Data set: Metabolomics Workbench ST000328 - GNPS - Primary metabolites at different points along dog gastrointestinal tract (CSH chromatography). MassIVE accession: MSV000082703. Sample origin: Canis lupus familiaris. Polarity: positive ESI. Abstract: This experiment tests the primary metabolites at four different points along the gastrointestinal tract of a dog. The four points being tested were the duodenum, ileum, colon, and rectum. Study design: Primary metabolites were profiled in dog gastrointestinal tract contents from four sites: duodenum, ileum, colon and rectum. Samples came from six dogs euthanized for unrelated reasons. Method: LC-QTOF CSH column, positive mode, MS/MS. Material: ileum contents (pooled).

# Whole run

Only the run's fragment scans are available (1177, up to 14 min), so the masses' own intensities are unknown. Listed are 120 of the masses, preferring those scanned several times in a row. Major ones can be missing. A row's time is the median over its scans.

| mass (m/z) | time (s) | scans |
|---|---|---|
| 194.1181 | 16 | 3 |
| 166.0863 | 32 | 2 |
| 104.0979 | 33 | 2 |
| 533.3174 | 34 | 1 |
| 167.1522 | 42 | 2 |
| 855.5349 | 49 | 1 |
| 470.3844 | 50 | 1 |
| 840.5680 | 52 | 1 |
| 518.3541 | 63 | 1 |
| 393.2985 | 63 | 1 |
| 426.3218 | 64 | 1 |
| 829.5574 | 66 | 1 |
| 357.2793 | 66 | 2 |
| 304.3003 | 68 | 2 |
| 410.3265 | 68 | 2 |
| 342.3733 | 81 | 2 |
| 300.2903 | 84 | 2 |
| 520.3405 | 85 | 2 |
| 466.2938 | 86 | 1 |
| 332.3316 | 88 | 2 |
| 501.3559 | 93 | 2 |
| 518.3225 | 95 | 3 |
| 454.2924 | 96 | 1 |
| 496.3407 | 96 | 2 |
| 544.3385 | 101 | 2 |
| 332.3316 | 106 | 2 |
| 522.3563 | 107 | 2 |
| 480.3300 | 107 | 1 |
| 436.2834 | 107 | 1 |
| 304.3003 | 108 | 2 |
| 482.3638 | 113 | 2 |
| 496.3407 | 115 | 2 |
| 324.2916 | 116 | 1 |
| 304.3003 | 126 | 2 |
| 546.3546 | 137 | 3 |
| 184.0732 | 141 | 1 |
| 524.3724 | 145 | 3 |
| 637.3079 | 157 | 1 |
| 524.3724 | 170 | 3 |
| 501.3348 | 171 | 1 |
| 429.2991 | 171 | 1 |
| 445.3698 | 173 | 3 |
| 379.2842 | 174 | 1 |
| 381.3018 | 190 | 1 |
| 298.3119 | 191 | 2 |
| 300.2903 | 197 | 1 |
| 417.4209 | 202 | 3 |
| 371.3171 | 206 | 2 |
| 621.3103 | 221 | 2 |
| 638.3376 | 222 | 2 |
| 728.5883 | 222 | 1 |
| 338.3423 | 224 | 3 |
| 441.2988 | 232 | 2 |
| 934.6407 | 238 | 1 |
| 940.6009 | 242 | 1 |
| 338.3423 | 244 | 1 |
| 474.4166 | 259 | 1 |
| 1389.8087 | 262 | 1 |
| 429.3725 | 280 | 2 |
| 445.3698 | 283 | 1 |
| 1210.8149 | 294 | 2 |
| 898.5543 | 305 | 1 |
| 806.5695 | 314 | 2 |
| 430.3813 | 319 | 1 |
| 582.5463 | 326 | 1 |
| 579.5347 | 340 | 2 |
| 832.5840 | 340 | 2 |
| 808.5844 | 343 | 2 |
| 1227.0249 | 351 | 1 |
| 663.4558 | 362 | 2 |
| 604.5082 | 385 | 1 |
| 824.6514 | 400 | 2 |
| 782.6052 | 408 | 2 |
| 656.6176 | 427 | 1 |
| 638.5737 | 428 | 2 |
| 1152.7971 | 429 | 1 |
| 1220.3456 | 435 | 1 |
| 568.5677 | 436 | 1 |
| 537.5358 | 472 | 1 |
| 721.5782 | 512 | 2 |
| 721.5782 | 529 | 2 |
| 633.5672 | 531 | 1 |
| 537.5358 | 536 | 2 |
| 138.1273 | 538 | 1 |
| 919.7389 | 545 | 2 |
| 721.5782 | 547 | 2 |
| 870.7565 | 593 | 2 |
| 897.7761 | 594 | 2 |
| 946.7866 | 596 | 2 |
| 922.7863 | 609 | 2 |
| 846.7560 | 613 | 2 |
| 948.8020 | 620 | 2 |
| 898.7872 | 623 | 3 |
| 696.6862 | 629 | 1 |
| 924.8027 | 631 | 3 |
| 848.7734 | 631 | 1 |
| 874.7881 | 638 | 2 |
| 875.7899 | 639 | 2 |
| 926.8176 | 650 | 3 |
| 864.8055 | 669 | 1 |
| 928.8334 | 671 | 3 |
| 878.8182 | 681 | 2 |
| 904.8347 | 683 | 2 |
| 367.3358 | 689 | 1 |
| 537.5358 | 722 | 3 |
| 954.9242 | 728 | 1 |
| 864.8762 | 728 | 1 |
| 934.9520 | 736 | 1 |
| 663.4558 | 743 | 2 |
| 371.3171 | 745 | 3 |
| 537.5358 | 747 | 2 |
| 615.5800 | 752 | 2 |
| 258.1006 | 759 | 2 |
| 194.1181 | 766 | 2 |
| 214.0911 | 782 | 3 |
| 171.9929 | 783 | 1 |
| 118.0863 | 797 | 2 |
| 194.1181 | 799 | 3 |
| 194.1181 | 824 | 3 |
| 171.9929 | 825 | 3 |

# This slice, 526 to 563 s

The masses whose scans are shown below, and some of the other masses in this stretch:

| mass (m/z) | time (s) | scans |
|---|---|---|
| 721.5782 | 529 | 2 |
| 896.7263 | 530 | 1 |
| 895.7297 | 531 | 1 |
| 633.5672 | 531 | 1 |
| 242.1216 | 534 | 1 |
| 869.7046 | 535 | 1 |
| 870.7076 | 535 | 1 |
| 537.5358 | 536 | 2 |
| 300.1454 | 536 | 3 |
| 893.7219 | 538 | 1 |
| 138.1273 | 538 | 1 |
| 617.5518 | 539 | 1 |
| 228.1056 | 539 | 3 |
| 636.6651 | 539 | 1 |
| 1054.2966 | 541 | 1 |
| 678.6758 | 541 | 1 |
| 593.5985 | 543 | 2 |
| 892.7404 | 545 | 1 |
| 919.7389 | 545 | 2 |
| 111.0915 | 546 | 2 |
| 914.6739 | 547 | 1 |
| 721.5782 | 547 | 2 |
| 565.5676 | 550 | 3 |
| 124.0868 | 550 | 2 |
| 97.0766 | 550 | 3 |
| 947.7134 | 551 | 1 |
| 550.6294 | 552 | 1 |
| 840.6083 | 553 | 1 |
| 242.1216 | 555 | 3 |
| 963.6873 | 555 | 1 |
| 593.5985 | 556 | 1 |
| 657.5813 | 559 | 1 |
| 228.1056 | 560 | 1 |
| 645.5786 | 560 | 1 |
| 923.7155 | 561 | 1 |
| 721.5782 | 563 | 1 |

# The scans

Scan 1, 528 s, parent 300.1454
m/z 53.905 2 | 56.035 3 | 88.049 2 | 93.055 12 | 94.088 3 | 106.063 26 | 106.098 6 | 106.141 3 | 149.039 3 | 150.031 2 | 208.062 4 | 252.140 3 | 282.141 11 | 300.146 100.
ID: Precursor loses CH4S to 252.140. Small ions: 93.055 C3H9O3+.

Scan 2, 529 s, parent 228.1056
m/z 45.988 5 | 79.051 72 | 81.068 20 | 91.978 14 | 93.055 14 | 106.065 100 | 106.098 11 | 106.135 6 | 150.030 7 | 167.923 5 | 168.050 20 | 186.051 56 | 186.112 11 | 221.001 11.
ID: Tentative composition C11H18NO2S+. A better scan would help confirm this. Much of the strong signal is not assigned to this ion.

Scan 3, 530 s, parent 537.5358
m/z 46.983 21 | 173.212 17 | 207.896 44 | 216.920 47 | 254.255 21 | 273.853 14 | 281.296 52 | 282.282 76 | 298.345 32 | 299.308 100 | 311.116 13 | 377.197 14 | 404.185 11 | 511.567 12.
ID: Likely formula C34H68N2O2 ([M+H]+, ion C34H69N2O2+). Much of the strong signal is not assigned to this ion.

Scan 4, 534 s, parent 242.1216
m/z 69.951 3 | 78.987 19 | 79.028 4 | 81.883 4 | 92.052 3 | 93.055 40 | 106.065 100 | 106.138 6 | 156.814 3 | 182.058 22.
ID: Likely formula C12H19NO2S ([M+H]+, ion C12H20NO2S+). A better scan would help confirm this. Estimated probability 0.79.
Peak formulas, by exact mass: 106.065 C7H8N+ loss of C5H12O2S

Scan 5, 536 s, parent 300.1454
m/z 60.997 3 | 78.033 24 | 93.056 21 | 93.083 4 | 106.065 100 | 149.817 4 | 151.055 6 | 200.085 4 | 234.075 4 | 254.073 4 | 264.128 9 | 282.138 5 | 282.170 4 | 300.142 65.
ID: Tentative composition C14H22NO6+. This spectrum alone may not be enough to confirm it. Estimated probability 0.59.
Peak formulas, by exact mass: 93.056 C6H7N+•; 106.065 C7H8N+ loss of C7H14O6; 234.075 C12H12NO4+; 300.142 C14H22NO6+ precursor

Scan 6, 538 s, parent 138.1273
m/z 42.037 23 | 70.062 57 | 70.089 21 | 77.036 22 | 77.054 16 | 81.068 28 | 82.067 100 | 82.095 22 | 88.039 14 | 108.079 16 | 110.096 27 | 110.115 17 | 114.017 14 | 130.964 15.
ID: Tentative composition C9H16N+. A better scan would help confirm this. Much of the strong signal is not assigned to this ion.

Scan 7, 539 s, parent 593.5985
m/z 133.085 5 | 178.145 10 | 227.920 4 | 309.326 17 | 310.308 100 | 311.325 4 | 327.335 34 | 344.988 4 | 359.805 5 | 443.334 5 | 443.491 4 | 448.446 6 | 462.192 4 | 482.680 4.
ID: [M+H]+ of C38H76N2O2; a weak lead is CCCCCCCCCCCCCCCCCC(=O)NCCNC(=O)CCCCCCCCCCCCCCCCC or something close to it. A better scan would help confirm this. Estimated probability 0.61.
Peak formulas, by exact mass: 178.145 C11H18N2+•; 309.326 C20H41N2+; 310.308 C20H40NO+; 327.335 C20H43N2O+

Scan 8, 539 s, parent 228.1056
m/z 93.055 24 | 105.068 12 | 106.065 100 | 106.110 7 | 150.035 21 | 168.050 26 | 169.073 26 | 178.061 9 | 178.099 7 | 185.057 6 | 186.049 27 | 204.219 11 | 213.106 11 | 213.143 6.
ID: Tentative composition C11H18NO2S+. A better scan would help confirm this. Much of the strong signal is not assigned to this ion.

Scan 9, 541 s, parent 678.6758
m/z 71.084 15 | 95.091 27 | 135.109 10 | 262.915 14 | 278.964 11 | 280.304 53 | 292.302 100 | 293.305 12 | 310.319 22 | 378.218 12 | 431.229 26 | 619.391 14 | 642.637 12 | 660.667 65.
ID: Tentative composition C44H88NO3+. Much of the strong signal is not assigned to this ion.

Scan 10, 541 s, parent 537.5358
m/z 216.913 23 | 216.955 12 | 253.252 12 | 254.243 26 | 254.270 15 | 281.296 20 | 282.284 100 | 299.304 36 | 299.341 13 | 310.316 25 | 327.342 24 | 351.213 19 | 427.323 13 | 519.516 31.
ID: Tentative composition C34H69N2O2+. Much of the strong signal is not assigned to this ion.

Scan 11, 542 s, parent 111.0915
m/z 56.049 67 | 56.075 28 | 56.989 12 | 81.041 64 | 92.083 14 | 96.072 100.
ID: Ion formula C6H11N2+; adduct and structure open. Much of the strong signal is not assigned to this ion.

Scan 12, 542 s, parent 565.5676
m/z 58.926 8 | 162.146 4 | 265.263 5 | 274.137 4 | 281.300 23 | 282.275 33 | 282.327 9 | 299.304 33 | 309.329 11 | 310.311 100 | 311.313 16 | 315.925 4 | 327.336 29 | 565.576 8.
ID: Ion formula C36H73N2O2+; adduct and structure open. A better scan would help confirm this.

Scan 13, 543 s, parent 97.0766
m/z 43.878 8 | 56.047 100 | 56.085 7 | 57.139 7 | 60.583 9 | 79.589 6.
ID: Ion formula C5H9N2+; adduct and structure open. A better scan would help confirm this. Much of the strong signal is not assigned to this ion.

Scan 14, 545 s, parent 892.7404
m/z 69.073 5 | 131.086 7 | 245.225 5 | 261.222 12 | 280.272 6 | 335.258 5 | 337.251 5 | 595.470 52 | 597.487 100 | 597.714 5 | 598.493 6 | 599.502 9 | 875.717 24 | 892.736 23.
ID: Level 3: TG 54:8 | C57H94O6 | [M+NH4]+.
Peak formulas, by exact mass: 245.225 C18H29+; 335.258 C21H35O3+; 337.251 C24H33O+; 595.470 C39H63O4+; 597.487 C39H65O4+; 599.502 C39H67O4+; 892.736 C57H98NO6+ precursor

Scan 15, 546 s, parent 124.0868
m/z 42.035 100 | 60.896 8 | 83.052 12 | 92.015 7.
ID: Ion formula C6H10N3+; adduct and structure open. A better scan would help confirm this.

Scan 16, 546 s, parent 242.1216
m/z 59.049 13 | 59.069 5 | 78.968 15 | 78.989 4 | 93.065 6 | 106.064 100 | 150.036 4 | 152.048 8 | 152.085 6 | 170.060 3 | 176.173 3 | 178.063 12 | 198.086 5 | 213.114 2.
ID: Likely formula C12H19NO2S ([M+H]+, ion C12H20NO2S+). Estimated probability 0.85.
Peak formulas, by exact mass: 59.049 C3H7O+ loss of C9H13NOS; 106.064 C7H8N+ loss of C5H12O2S

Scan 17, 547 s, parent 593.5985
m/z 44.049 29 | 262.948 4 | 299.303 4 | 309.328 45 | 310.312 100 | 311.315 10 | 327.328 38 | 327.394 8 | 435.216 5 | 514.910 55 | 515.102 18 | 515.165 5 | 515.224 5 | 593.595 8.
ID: Tentative composition C38H77N2O2+.

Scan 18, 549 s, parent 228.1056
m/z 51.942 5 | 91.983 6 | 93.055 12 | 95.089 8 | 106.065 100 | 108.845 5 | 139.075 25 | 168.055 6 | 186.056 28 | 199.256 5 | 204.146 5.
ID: Tentative composition C11H18NO2S+. This spectrum alone may not be enough to confirm it. Estimated probability 0.79.
Peak formulas, by exact mass: 106.065 C7H8N+ loss of C4H10O2S; 139.075 C8H11O2+ loss of C3H7NS

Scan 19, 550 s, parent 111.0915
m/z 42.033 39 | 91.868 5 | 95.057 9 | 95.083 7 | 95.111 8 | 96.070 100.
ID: Tentative composition C6H11N2+. A better scan would help confirm this.

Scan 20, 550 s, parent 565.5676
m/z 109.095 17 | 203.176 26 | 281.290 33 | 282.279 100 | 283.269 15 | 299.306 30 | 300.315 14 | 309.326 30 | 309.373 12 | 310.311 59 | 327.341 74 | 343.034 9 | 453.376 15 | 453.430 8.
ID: Tentative composition C36H73N2O2+.

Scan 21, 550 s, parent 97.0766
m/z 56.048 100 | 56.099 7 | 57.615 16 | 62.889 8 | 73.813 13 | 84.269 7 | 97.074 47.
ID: Tentative composition C5H9N2+. A better scan would help confirm this.

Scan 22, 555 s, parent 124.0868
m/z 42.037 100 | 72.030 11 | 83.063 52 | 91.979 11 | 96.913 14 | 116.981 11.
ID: Ion formula C6H10N3+; adduct and structure open. A better scan would help confirm this. Much of the strong signal is not assigned to this ion.

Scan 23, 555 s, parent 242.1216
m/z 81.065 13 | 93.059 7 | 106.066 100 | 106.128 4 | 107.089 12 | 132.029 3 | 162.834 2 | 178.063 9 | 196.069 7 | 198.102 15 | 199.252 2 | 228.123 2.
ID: Tentative composition C12H20NO2S+. A better scan would help confirm this.

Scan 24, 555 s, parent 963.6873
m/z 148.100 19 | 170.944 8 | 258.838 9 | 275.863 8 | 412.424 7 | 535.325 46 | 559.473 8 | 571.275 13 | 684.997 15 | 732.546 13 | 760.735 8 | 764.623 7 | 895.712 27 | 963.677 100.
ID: Tentative composition C61H96KO6+. This ion alone may not settle the call.

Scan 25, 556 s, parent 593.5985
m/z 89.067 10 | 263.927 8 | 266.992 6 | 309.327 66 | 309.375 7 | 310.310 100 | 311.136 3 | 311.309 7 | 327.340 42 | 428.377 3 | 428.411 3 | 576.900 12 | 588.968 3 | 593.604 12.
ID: Ion formula C38H77N2O2+; adduct and structure open. A better scan would help confirm this.

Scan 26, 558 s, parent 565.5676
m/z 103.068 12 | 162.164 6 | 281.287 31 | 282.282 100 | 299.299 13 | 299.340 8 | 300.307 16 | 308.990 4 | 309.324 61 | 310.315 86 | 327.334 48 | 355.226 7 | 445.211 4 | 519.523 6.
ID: Tentative composition C36H73N2O2+. A better scan would help confirm this. Much of the strong signal is not assigned to this ion.

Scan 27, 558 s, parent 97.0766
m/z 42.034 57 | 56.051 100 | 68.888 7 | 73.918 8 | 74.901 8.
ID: Tentative composition C5H9N2+.

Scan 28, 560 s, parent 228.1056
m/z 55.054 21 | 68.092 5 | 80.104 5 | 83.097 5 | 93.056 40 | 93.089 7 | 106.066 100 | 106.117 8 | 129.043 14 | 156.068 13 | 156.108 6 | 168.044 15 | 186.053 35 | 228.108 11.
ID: Tentative composition C11H18NO2S+. This spectrum alone may not be enough to confirm it.

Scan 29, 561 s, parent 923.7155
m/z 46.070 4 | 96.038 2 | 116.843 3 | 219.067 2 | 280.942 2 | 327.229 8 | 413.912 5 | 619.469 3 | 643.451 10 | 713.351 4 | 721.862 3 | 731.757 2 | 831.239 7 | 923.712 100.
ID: Tentative composition C59H96NaO6+. This ion alone may not settle the call.

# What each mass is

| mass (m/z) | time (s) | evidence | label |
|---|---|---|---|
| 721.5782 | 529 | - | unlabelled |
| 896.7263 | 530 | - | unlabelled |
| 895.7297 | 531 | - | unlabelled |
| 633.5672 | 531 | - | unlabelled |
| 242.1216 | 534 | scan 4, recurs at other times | probably C12H19NO2S [M+H]+ (perhaps background, or a peak's tail) |
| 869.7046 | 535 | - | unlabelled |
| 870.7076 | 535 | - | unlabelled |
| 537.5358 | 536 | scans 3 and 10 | probably C34H68N2O2 [M+H]+ (the spectrum may be mixed) |
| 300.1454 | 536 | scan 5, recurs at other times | tentatively C14H22NO6+ (perhaps background, or a peak's tail) |
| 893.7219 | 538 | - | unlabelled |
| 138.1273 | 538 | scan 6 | tentatively C9H16N+ (the spectrum may be mixed) |
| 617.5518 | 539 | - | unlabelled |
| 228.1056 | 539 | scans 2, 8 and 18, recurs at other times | tentatively C11H18NO2S+ (the spectrum may be mixed) (perhaps background, or a peak's tail) |
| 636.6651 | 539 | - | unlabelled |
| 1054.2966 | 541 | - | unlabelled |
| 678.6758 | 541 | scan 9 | tentatively C44H88NO3+ (the spectrum may be mixed) |
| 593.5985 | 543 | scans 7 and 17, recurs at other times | tentatively CCCCCCCCCCCCCCCCCC(=O)NCCNC(=O)CCCCCCCCCCCCCCCCC or an isomer, C38H76N2O2 [M+H]+, usually a lab contaminant (perhaps background, or a peak's tail) |
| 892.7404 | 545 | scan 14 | TG 54:8, C57H94O6 [M+NH4]+ |
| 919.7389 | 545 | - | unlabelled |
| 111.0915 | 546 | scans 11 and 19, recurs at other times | probably C6H11N2+ (the spectrum may be mixed) (perhaps background, or a peak's tail) |
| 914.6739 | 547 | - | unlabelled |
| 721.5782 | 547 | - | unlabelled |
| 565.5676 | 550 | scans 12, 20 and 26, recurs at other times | probably C36H73N2O2+ (perhaps background, or a peak's tail) |
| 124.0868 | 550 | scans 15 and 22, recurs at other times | probably C6H10N3+ (perhaps background, or a peak's tail) |
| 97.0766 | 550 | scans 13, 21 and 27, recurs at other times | probably C5H9N2+ (the spectrum may be mixed) (perhaps background, or a peak's tail) |
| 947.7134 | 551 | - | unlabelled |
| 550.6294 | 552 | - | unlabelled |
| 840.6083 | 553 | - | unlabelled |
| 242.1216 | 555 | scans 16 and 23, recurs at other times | probably C12H19NO2S [M+H]+ (perhaps background, or a peak's tail) |
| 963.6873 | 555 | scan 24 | tentatively C61H96KO6+ |
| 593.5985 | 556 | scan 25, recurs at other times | probably C38H77N2O2+ (perhaps background, or a peak's tail) |
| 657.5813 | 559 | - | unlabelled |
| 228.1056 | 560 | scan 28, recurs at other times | tentatively C11H18NO2S+ (perhaps background, or a peak's tail) |
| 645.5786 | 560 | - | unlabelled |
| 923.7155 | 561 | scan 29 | tentatively C59H96NaO6+ |
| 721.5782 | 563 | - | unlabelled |